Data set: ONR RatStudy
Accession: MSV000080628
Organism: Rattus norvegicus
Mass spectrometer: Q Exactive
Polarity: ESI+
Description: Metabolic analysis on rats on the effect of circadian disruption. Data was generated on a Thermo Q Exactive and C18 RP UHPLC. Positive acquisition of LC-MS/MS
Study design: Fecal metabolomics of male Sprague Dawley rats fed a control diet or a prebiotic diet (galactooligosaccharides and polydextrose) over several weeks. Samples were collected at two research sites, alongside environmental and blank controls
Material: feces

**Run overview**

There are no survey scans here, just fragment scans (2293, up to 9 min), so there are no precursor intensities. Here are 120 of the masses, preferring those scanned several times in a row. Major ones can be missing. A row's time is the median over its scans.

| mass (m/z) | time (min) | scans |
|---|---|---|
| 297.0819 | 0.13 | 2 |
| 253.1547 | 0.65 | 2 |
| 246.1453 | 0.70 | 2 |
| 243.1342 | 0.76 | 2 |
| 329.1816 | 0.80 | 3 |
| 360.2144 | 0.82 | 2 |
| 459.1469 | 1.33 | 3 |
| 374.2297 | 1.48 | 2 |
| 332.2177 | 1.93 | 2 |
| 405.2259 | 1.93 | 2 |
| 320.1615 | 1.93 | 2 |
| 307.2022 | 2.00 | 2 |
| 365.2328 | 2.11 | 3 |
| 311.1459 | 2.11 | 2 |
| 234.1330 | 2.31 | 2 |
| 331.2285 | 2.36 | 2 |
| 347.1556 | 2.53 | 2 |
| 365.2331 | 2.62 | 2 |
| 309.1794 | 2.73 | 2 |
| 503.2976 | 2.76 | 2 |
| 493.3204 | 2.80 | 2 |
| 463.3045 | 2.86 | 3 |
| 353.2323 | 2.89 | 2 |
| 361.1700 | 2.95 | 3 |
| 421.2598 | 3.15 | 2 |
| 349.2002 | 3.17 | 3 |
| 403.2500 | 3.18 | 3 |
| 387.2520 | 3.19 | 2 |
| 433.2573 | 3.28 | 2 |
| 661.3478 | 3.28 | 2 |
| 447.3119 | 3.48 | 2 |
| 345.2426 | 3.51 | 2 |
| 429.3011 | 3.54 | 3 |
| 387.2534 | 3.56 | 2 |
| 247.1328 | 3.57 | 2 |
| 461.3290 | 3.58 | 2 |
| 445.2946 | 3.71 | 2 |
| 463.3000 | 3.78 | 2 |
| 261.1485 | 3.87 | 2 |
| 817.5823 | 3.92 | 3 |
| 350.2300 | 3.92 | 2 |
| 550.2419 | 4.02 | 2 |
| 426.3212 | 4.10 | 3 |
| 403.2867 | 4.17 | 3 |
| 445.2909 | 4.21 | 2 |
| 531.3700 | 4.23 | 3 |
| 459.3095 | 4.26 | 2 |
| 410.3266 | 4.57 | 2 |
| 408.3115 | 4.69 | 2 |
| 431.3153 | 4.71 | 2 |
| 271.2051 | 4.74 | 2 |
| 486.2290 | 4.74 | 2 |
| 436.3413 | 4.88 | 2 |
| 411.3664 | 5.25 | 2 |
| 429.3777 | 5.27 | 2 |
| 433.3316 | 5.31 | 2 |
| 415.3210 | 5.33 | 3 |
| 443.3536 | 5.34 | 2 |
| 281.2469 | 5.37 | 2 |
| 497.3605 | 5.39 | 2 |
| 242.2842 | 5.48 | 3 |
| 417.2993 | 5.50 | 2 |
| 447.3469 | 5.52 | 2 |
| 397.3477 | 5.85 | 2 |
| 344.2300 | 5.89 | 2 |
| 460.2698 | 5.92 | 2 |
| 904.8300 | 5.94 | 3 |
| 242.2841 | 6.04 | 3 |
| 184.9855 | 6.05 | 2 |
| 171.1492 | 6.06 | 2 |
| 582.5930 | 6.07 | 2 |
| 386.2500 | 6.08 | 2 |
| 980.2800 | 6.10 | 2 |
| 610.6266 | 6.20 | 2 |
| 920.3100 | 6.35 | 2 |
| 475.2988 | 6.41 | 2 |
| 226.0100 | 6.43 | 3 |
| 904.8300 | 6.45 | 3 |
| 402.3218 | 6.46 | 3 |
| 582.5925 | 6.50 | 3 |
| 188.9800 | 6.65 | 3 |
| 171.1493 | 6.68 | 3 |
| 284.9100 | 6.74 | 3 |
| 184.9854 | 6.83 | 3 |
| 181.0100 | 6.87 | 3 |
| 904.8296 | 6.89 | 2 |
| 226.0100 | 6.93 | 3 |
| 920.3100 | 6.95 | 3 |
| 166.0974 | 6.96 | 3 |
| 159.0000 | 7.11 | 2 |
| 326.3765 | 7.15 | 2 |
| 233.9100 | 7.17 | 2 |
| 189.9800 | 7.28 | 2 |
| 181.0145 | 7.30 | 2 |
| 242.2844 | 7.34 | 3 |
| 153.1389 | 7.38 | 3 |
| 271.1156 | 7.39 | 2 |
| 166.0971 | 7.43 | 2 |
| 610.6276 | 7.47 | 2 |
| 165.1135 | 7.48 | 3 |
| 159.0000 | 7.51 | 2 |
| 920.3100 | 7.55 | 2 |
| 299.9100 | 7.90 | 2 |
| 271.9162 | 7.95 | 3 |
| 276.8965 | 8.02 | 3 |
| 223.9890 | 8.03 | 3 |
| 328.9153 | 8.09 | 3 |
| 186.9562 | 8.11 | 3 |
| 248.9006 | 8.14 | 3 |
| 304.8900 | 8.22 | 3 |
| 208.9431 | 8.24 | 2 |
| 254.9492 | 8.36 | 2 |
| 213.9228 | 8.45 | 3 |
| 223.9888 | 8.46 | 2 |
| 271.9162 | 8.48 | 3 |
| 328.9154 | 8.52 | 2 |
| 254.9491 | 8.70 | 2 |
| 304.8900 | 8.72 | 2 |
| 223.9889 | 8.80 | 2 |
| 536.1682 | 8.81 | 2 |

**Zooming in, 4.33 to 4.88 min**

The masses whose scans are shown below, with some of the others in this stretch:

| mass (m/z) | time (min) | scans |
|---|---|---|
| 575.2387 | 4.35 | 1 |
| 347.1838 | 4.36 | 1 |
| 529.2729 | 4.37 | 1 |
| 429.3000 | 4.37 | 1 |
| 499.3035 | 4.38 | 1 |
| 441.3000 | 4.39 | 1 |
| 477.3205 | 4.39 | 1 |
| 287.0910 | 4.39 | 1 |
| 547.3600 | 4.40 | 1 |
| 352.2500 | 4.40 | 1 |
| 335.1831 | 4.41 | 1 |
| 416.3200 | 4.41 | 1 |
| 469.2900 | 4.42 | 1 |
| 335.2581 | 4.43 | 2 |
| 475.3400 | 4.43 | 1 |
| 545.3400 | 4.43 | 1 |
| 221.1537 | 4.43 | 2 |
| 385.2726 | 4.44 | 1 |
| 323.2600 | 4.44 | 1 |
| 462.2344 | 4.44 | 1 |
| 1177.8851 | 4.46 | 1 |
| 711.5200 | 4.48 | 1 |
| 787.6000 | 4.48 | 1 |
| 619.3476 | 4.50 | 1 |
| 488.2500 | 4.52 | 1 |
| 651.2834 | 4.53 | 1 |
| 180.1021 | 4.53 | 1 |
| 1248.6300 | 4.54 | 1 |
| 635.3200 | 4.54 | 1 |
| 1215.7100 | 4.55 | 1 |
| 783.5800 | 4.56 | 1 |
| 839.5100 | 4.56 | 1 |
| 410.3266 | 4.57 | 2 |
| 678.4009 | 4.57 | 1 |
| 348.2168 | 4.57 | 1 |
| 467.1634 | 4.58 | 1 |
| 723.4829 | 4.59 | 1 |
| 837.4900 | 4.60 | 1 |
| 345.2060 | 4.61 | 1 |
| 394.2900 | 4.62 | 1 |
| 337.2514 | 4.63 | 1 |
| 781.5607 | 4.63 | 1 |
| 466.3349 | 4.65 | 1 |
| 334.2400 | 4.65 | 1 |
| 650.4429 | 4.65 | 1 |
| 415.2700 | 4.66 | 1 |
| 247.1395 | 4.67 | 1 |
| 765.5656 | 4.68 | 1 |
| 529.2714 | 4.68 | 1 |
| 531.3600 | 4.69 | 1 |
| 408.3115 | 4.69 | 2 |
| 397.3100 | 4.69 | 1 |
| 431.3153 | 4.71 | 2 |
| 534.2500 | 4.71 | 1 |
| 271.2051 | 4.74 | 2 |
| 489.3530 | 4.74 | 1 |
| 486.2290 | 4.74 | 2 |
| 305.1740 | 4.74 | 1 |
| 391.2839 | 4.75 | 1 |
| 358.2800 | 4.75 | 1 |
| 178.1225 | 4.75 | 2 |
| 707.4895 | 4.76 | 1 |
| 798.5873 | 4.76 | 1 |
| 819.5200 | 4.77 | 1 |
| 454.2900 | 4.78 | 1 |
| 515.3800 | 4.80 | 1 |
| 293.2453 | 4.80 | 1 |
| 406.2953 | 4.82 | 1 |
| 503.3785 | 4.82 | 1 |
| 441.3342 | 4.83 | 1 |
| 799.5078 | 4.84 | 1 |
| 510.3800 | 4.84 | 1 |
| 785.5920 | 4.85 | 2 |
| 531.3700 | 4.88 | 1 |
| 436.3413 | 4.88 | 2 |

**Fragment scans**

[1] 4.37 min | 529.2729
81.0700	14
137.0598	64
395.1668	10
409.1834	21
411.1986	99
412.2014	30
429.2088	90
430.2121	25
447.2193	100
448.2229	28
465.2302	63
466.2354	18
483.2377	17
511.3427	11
Low-mass fragments fit 81.0700 C6H9+. No formula scored well. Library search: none.

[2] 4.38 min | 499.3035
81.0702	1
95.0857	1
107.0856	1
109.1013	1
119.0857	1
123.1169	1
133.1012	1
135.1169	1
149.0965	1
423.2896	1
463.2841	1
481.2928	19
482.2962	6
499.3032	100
C28H44NaO6+; most likely C28H44O6 as [M+Na]+. No structure assigned. (p = 0.87).
Peaks: 499.3032 precursor; 481.2928 C28H42NaO5+ (loss of H2O); 149.0965 C10H13O+; 135.1169 C10H15+; 109.1013 C8H13+; 107.0856 C8H11+; 95.0857 C7H11+; 81.0702 C6H9+

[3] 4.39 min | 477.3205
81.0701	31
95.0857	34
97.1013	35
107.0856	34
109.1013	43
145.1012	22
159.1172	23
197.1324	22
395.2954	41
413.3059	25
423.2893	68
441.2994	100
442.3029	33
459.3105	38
Appears at about the same time as scan 2, and together they fit one molecule, C28H44O6, as [M+Na]+ there and [M+H]+ here. So this ion is probably C28H45O6+.
Peaks: 459.3105 C28H43O5+ (loss of H2O); 441.2994 C28H41O4+ (loss of 2 H2O); 423.2893 C28H39O3+ (loss of 3 H2O); 413.3059 C27H41O3+ (loss of CH2O2 + H2O); 395.2954 C27H39O2+; 197.1324 C15H17+; 159.1172 C12H15+; 145.1012 C11H13+; 109.1013 C8H13+; 107.0856 C8H11+; 97.1013 C7H13+; 95.0857 C7H11+; 81.0701 C6H9+

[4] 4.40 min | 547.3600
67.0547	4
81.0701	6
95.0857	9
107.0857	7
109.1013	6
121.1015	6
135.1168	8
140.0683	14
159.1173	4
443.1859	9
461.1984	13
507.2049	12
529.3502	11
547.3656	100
Precursor loses H2O to 529.3502. Low-mass fragments fit 159.1173 C12H15+, 135.1168 C10H15+, 109.1013 C8H13+, 107.0857 C8H11+, 95.0857 C7H11+, 81.0701 C6H9+, 67.0547 C5H7+. No formula scored well. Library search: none.

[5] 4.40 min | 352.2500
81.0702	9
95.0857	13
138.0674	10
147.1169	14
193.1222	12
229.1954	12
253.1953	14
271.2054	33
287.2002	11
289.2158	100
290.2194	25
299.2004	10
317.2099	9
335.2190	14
C20H34NO4+; most likely C20H30O4 as [M+NH4]+. No structure assigned. (p = 0.97).
Peaks: 317.2099 C20H29O3+ (loss of H2O + NH3); 299.2004 C20H27O2+ (loss of 2 H2O + NH3); 289.2158 C19H29O2+ (loss of CH5NO2); 287.2002 C19H27O2+; 271.2054 C19H27O+; 253.1953 C19H25+; 229.1954 C17H25+; 193.1222 C12H17O2+; 147.1169 C11H15+; 95.0857 C7H11+; 81.0702 C6H9+

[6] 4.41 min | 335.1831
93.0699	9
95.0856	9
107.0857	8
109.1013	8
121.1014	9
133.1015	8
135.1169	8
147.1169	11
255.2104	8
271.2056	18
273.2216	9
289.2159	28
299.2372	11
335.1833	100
Ion formula probably C19H27O5+. The call may need more than this one scan. (p = 0.58).
Peaks: 335.1833 precursor; 147.1169 C11H15+; 135.1169 C10H15+; 133.1015 C10H13+; 109.1013 C8H13+; 107.0857 C8H11+; 95.0856 C7H11+; 93.0699 C7H9+

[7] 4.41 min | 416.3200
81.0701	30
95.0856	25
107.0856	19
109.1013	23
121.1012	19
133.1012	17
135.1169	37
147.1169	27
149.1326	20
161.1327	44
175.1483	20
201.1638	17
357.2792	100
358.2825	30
Low-mass fragments fit 161.1327 C12H17+, 149.1326 C11H17+, 147.1169 C11H15+, 135.1169 C10H15+, 133.1012 C10H13+, 109.1013 C8H13+, 107.0856 C8H11+, 95.0856 C7H11+, 81.0701 C6H9+. No formula scored well. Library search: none.

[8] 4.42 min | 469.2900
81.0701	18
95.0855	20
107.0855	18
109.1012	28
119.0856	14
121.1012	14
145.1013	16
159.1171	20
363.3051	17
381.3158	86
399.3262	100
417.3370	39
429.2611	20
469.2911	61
Low-mass fragments fit 159.1171 C12H15+, 145.1013 C11H13+, 119.0856 C9H11+, 109.1012 C8H13+, 107.0855 C8H11+, 95.0855 C7H11+, 81.0701 C6H9+. No formula scored well. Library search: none.

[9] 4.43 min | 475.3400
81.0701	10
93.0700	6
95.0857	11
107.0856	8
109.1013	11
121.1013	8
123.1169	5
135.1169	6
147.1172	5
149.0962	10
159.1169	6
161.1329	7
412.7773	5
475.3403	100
Ion formula probably C29H47O5+. (p = 0.76).
Peaks: 475.3403 precursor; 161.1329 C12H17+; 159.1169 C12H15+; 149.0962 C10H13O+; 147.1172 C11H15+; 135.1169 C10H15+; 123.1169 C9H15+; 109.1013 C8H13+; 107.0856 C8H11+; 95.0857 C7H11+; 93.0700 C7H9+; 81.0701 C6H9+

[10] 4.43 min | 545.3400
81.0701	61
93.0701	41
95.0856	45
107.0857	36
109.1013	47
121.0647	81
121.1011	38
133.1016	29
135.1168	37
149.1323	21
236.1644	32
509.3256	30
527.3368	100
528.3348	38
Ion formula probably C30H50NaO7+. The call may need more than this one scan. (p = 0.58).
Peaks: 527.3368 C30H48NaO6+ (loss of H2O); 149.1323 C11H17+; 135.1168 C10H15+; 133.1016 C10H13+; 121.0647 C8H9O+; 109.1013 C8H13+; 107.0857 C8H11+; 95.0856 C7H11+; 93.0701 C7H9+; 81.0701 C6H9+

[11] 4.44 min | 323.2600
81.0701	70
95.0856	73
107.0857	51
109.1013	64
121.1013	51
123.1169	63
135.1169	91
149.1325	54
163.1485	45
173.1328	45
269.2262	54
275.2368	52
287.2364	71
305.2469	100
Ion formula C20H35O3+; adduct and structure open. (p = 1.00).
Peaks: 305.2469 C20H33O2+ (loss of H2O); 287.2364 C20H31O+ (loss of 2 H2O); 275.2368 C19H31O+ (loss of CH4O2); 269.2262 C20H29+ (loss of 3 H2O); 173.1328 C13H17+; 163.1485 C12H19+; 149.1325 C11H17+; 135.1169 C10H15+; 123.1169 C9H15+; 109.1013 C8H13+; 107.0857 C8H11+; 95.0856 C7H11+; 81.0701 C6H9+

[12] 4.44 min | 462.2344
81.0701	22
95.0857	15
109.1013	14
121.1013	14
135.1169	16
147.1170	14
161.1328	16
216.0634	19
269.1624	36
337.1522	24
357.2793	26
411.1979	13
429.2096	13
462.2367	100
Low-mass fragments fit 161.1328 C12H17+, 147.1170 C11H15+, 135.1169 C10H15+, 109.1013 C8H13+, 95.0857 C7H11+, 81.0701 C6H9+. No formula scored well. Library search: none.

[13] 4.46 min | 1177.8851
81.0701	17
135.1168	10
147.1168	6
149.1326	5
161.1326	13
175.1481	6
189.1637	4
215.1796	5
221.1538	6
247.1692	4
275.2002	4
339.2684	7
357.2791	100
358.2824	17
Low-mass fragments fit 161.1326 C12H17+, 149.1326 C11H17+, 147.1168 C11H15+, 135.1168 C10H15+, 81.0701 C6H9+. No formula scored well. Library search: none.

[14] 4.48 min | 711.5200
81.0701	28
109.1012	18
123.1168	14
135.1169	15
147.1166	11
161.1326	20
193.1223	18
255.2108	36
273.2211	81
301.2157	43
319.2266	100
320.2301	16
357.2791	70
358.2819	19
Low-mass fragments fit 161.1326 C12H17+, 147.1166 C11H15+, 135.1169 C10H15+, 123.1168 C9H15+, 109.1012 C8H13+, 81.0701 C6H9+. No formula scored well. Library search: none.

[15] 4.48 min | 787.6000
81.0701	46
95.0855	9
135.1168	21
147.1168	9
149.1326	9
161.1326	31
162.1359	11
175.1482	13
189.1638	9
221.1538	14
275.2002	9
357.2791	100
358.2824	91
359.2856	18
Ion formula probably C48H81O8+. The selected precursor is its M+2 isotope peak. (p = 0.87)

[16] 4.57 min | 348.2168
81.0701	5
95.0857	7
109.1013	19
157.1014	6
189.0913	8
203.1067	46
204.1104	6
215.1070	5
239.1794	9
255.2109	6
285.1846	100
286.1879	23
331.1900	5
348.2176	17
C20H30NO4+; most likely C20H26O4 as [M+NH4]+. No structure assigned. (p = 0.97).
Structure candidates for C20H26O4 [M+NH4]+, most likely first: CC(C(=O)O)c1ccc2c(c1)CCC1C(C)(C(=O)O)CCCC21C (36%); something else (64%)
Peaks: 348.2176 precursor; 331.1900 C20H27O4+ (loss of NH3); 285.1846 C19H25O2+ (loss of CH5NO2); 255.2109 C19H27+ (loss of CH3NO4); 239.1794 C18H23+; 215.1070 C14H15O2+; 203.1067 C13H15O2+; 189.0913 C12H13O2+; 157.1014 C12H13+; 109.1013 C8H13+; 95.0857 C7H11+; 81.0701 C6H9+

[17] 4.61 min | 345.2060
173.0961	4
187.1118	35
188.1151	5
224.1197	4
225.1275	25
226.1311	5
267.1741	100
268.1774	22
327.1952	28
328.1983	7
C21H29O4+; most likely C21H28O4 as [M+H]+. No structure assigned. (p = 0.96). Class: Prenol lipids.
Structure candidates for C21H28O4 [M+H]+, most likely first: COC(=O)C1(C)CCCC2(C)c3ccc(C(C)C)cc3C(=O)C(O)C12 (14%); Methyl 15-hydroxy-7-oxodehydroabietate, COC(=O)C1(C)CCCC2(C)c3ccc(C(C)(C)O)cc3C(=O)CC12 (6%); something else (80%)
Peaks: 327.1952 C21H27O3+ (loss of H2O); 267.1741 C19H23O+ (loss of C2H6O3); 225.1275 C16H17O+; 187.1118 C13H15O+; 173.0961 C12H13O+

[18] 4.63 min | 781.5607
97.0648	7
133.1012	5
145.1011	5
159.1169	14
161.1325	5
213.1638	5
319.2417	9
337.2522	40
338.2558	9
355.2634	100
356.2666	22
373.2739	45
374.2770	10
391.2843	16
Ion formula C48H77O8+; adduct and structure open. (p = 1.00). Class: Steroids and steroid derivatives.
Peaks: 391.2843 C24H39O4+; 373.2739 C24H37O3+; 355.2634 C24H35O2+; 337.2522 C24H33O+; 319.2417 C24H31+; 213.1638 C16H21+; 161.1325 C12H17+; 159.1169 C12H15+; 145.1011 C11H13+; 133.1012 C10H13+; 97.0648 C6H9O+

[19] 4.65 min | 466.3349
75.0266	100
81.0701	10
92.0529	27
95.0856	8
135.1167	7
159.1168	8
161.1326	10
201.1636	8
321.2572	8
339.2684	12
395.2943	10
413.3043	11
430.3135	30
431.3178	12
C27H48NO3S+; most likely C27H47NO3S as [M+H]+. No structure assigned. (p = 0.84). Class: Steroids and steroid derivatives.
Structure candidates for C27H47NO3S [M+H]+, most likely first: CSCCNC(=O)CCC(C)C1CCC2C3CCC4CC(O)CCC4(C)C3CC(O)C12C (16%); CSCCNC(=O)CCC(C)C1CCC2C3C(O)CC4CC(O)CCC4(C)C3CCC12C (11%); CSCCNC(=O)CCC(C)C1CCC2C3CC(O)C4CC(O)CCC4(C)C3CCC12C (in silico) (3%); something else (70%)
Peaks: 430.3135 C27H44NOS+ (loss of 2 H2O); 339.2684 C24H35O+; 321.2572 C24H33+; 201.1636 C15H21+; 161.1326 C12H17+; 159.1168 C12H15+; 135.1167 C10H15+; 95.0856 C7H11+; 92.0529 C3H10NS+; 81.0701 C6H9+; 75.0266 C3H7S+

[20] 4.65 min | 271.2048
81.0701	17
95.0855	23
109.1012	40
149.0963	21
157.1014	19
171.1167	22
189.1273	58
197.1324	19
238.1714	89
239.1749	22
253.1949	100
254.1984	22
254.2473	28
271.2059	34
Ion formula C19H27O+; adduct and structure open. (p = 1.00).
Peaks: 271.2059 precursor; 253.1949 C19H25+ (loss of H2O); 238.1714 C18H22+•; 197.1324 C15H17+ (loss of C4H10O); 189.1273 C13H17O+ (loss of C6H10); 171.1167 C13H15+; 157.1014 C12H13+; 149.0963 C10H13O+; 109.1012 C8H13+; 95.0855 C7H11+; 81.0701 C6H9+

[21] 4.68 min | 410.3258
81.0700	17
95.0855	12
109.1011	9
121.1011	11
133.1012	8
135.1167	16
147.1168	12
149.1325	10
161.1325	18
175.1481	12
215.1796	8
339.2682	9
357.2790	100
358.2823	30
Neutral formula C24H40O4 ([M+NH4]+); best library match ChenoDeoxyCholic acid, SMILES C1CC(O)CC2CC(O)C3C(CCC4(C)C(C(C)CCC(=O)O)CCC34)C12C. Could also be Deoxycholic acid (CC(CCC(=O)O)C1CCC2C3CCC4CC(O)CCC4(C)C3CC(O)C12C).
Peaks: 357.2790 C24H37O2+ (loss of 2 H2O + NH3); 339.2682 C24H35O+; 215.1796 C16H23+; 175.1481 C13H19+; 161.1325 C12H17+; 149.1325 C11H17+; 147.1168 C11H15+; 135.1167 C10H15+; 133.1012 C10H13+; 109.1011 C8H13+; 95.0855 C7H11+; 81.0700 C6H9+

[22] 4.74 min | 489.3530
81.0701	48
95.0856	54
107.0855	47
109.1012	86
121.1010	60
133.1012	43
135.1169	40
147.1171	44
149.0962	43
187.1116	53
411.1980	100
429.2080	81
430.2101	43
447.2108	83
Low-mass fragments fit 147.1171 C11H15+, 135.1169 C10H15+, 133.1012 C10H13+, 109.1012 C8H13+, 107.0855 C8H11+, 95.0856 C7H11+, 81.0701 C6H9+. No formula scored well. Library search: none.

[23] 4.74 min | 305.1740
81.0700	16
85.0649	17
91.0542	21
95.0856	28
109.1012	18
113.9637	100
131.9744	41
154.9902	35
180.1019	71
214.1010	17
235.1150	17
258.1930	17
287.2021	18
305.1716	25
Ion formula probably C18H25O4+. Another ion of the same compound would help confirm this. Some main peaks are unassigned, so the spectrum may be mixed.

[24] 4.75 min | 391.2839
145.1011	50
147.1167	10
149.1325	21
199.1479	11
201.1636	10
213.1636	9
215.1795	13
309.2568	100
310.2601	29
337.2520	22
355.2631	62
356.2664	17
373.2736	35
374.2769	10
Neutral formula C24H38O4 ([M+H]+); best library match 12-Ketolithocholic acid, SMILES CC(CCC(=O)O)C1CCC2C3CCC4CC(O)CCC4(C)C3CC(=O)C12C.
Peaks: 373.2736 C24H37O3+ (loss of H2O); 355.2631 C24H35O2+ (loss of 2 H2O); 337.2520 C24H33O+ (loss of 3 H2O); 309.2568 C23H33+; 215.1795 C16H23+; 213.1636 C16H21+; 201.1636 C15H21+; 199.1479 C15H19+; 149.1325 C11H17+; 147.1167 C11H15+; 145.1011 C11H13+

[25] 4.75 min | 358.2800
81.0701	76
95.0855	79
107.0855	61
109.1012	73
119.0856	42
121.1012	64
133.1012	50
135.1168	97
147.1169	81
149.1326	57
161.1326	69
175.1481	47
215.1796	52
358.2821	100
Low-mass fragments fit 149.1326 C11H17+, 147.1169 C11H15+, 135.1168 C10H15+, 133.1012 C10H13+, 119.0856 C9H11+, 109.1012 C8H13+, 107.0855 C8H11+, 95.0855 C7H11+, 81.0701 C6H9+. No formula scored well. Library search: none.

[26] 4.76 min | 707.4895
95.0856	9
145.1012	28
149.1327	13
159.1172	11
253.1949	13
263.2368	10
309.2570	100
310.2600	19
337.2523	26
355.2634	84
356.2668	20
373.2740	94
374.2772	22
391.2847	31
Low-mass fragments fit 159.1172 C12H15+, 149.1327 C11H17+, 145.1012 C11H13+, 95.0856 C7H11+. No formula scored well. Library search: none.

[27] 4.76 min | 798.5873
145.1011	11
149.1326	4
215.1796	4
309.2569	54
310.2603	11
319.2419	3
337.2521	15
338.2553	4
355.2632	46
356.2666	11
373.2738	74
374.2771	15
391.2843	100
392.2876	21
[2M+NH4]+ of C24H38O4; probably 12-Ketolithocholic acid, CC(CCC(=O)O)C1CCC2C3CCC4CC(O)CCC4(C)C3CC(=O)C12C or a near isomer. (p = 0.76). Class: Steroids and steroid derivatives. Another ion of the same compound would help confirm this.
Peaks: 391.2843 C24H39O4+; 373.2738 C24H37O3+; 355.2632 C24H35O2+; 337.2521 C24H33O+; 309.2569 C23H33+; 215.1796 C16H23+; 149.1326 C11H17+; 145.1011 C11H13+

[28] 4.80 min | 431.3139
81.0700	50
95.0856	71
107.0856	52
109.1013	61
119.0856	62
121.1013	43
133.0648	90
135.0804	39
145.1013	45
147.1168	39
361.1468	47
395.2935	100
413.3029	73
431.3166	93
Ion formula C27H43O4+; adduct and structure open. This scan alone may not settle the call. (p = 0.97).
Peaks: 431.3166 precursor; 413.3029 C27H41O3+ (loss of H2O); 395.2935 C27H39O2+ (loss of 2 H2O); 147.1168 C11H15+; 145.1013 C11H13+; 135.0804 C9H11O+; 133.0648 C9H9O+; 119.0856 C9H11+; 109.1013 C8H13+; 107.0856 C8H11+; 95.0856 C7H11+; 81.0700 C6H9+

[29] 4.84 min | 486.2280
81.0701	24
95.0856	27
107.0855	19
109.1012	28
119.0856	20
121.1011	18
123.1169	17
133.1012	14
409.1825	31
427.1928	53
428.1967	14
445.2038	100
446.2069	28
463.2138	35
Low-mass fragments fit 133.1012 C10H13+, 123.1169 C9H15+, 119.0856 C9H11+, 109.1012 C8H13+, 107.0855 C8H11+, 95.0856 C7H11+, 81.0701 C6H9+. No formula scored well. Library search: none.

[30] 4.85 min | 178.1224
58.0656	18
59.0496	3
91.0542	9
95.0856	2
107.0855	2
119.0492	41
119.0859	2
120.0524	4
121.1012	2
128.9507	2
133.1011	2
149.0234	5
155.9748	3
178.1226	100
Tentatively trimethyl(phenacyl)azanium, C[N+](C)(C)CC(=O)c1ccccc1 (C11H16NO, [M]+). (p = 0.60).
Structure candidates for C11H16NO [M]+, most likely first: trimethyl(phenacyl)azanium, C[N+](C)(C)CC(=O)c1ccccc1 (60%); something else (40%)
Peaks: 178.1226 precursor; 133.1011 C10H13+ (loss of CH3NO); 119.0492 C8H7O+ (loss of C3H9N); 107.0855 C8H11+ (loss of C3H5NO); 95.0856 C7H11+ (loss of C4H5NO); 91.0542 C7H7+ (loss of C4H9NO); 59.0496 C3H7O+; 58.0656 C3H8N+

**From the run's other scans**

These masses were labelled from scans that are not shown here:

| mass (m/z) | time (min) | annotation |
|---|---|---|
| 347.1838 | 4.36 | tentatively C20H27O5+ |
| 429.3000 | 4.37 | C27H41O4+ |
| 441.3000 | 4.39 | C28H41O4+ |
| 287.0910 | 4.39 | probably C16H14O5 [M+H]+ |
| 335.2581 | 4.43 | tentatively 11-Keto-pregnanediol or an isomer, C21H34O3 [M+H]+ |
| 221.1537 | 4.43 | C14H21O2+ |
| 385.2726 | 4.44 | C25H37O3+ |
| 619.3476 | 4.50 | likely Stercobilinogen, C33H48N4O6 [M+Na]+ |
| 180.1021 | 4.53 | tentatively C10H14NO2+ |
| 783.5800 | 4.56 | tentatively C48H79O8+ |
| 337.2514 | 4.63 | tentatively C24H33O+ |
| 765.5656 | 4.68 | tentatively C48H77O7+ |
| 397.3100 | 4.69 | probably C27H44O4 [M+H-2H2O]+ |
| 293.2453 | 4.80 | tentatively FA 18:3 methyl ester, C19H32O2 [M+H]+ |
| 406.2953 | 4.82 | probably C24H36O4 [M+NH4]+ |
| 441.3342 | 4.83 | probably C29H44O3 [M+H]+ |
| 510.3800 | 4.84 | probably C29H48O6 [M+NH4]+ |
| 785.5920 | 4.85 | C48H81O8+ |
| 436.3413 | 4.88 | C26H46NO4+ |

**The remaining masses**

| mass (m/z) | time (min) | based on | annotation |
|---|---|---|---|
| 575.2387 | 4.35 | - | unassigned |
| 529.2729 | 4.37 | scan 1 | unassigned |
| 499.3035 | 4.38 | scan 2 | probably C28H44O6 [M+Na]+ |
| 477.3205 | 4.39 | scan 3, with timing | probably [M+H]+ of the molecule that gives 499.3035 (C28H44O6) |
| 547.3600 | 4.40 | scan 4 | unassigned |
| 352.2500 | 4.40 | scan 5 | probably C20H30O4 [M+NH4]+ |
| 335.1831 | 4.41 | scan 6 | tentatively C19H27O5+ |
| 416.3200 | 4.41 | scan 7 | unassigned |
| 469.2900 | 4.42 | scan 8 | unassigned |
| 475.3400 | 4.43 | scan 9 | tentatively C29H47O5+ |
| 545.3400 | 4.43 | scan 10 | tentatively C30H50NaO7+ |
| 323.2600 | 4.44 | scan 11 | C20H35O3+ |
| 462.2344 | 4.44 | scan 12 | unassigned |
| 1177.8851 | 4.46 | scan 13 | unassigned |
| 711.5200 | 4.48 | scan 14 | unassigned |
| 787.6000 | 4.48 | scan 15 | perhaps an isotope peak of C48H81O8+ |
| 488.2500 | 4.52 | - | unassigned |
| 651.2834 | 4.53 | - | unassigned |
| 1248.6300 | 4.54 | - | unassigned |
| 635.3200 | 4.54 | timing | probably [M+K]+ of the molecule that gives 619.3476 (likely Stercobilinogen) |
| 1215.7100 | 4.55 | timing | probably [2M+Na]+ of the molecule that gives 619.3476 (likely Stercobilinogen) |
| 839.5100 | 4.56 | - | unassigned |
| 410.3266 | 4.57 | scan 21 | putatively ChenoDeoxyCholic acid or an isomer, C24H40O4 [M+NH4]+ |
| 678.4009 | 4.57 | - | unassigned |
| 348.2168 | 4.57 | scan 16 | probably C20H26O4 [M+NH4]+ |
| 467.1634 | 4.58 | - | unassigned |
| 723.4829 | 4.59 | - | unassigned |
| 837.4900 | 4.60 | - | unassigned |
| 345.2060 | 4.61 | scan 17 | probably C21H28O4 [M+H]+ |
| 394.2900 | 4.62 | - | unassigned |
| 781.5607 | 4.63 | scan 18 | C48H77O8+ |
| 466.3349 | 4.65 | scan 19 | probably C27H47NO3S [M+H]+ |
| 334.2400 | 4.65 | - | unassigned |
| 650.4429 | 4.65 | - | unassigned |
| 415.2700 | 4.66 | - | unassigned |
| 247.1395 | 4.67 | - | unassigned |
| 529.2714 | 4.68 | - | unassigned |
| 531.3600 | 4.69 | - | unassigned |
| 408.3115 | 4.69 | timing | probably [M+NH4]+ of the molecule that gives 798.5873 (likely 12-Ketolithocholic acid or an isomer) |
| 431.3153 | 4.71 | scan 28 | probably C27H43O4+ |
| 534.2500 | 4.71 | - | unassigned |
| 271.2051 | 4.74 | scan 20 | C19H27O+ |
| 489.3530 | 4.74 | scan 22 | unassigned |
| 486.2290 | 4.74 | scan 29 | unassigned |
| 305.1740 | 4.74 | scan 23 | tentatively C18H25O4+ (the spectrum may be mixed) |
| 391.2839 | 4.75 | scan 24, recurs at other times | putatively 12-Ketolithocholic acid, C24H38O4 [M+H]+ (perhaps background, or a peak's tail) |
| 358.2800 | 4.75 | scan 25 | unassigned |
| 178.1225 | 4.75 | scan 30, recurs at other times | tentatively trimethyl(phenacyl)azanium, C11H16NO [M]+ (perhaps background, or a peak's tail) |
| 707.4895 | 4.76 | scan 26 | unassigned |
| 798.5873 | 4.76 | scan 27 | likely 12-Ketolithocholic acid or an isomer, C24H38O4 [2M+NH4]+ |
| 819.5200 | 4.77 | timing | probably [2M+K]+ of the molecule that gives 798.5873 (likely 12-Ketolithocholic acid or an isomer) |
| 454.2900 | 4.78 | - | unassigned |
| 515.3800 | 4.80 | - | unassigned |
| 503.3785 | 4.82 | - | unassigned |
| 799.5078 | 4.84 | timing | probably [2M+Na]+ of the molecule that gives 406.2953 (C24H36O4) |
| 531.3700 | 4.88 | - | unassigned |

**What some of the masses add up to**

- At 4.38 min, 2 masses probably come from one molecule, C28H44O6: 499.3035 [M+Na]+ and 477.3205 [M+H]+.
- At 4.50 min, 3 masses probably come from one molecule, likely Stercobilinogen (C33H48N4O6): 619.3476 [M+Na]+, 635.3200 [M+K]+ and 1215.7100 [2M+Na]+.
- At 4.76 min, 3 masses probably come from one molecule, likely 12-Ketolithocholic acid or an isomer (C24H38O4): 798.5873 [2M+NH4]+, 408.3115 [M+NH4]+ and 819.5200 [2M+K]+.
- At 4.82 min, 2 masses probably come from one molecule, C24H36O4: 406.2953 [M+NH4]+ and 799.5078 [2M+Na]+.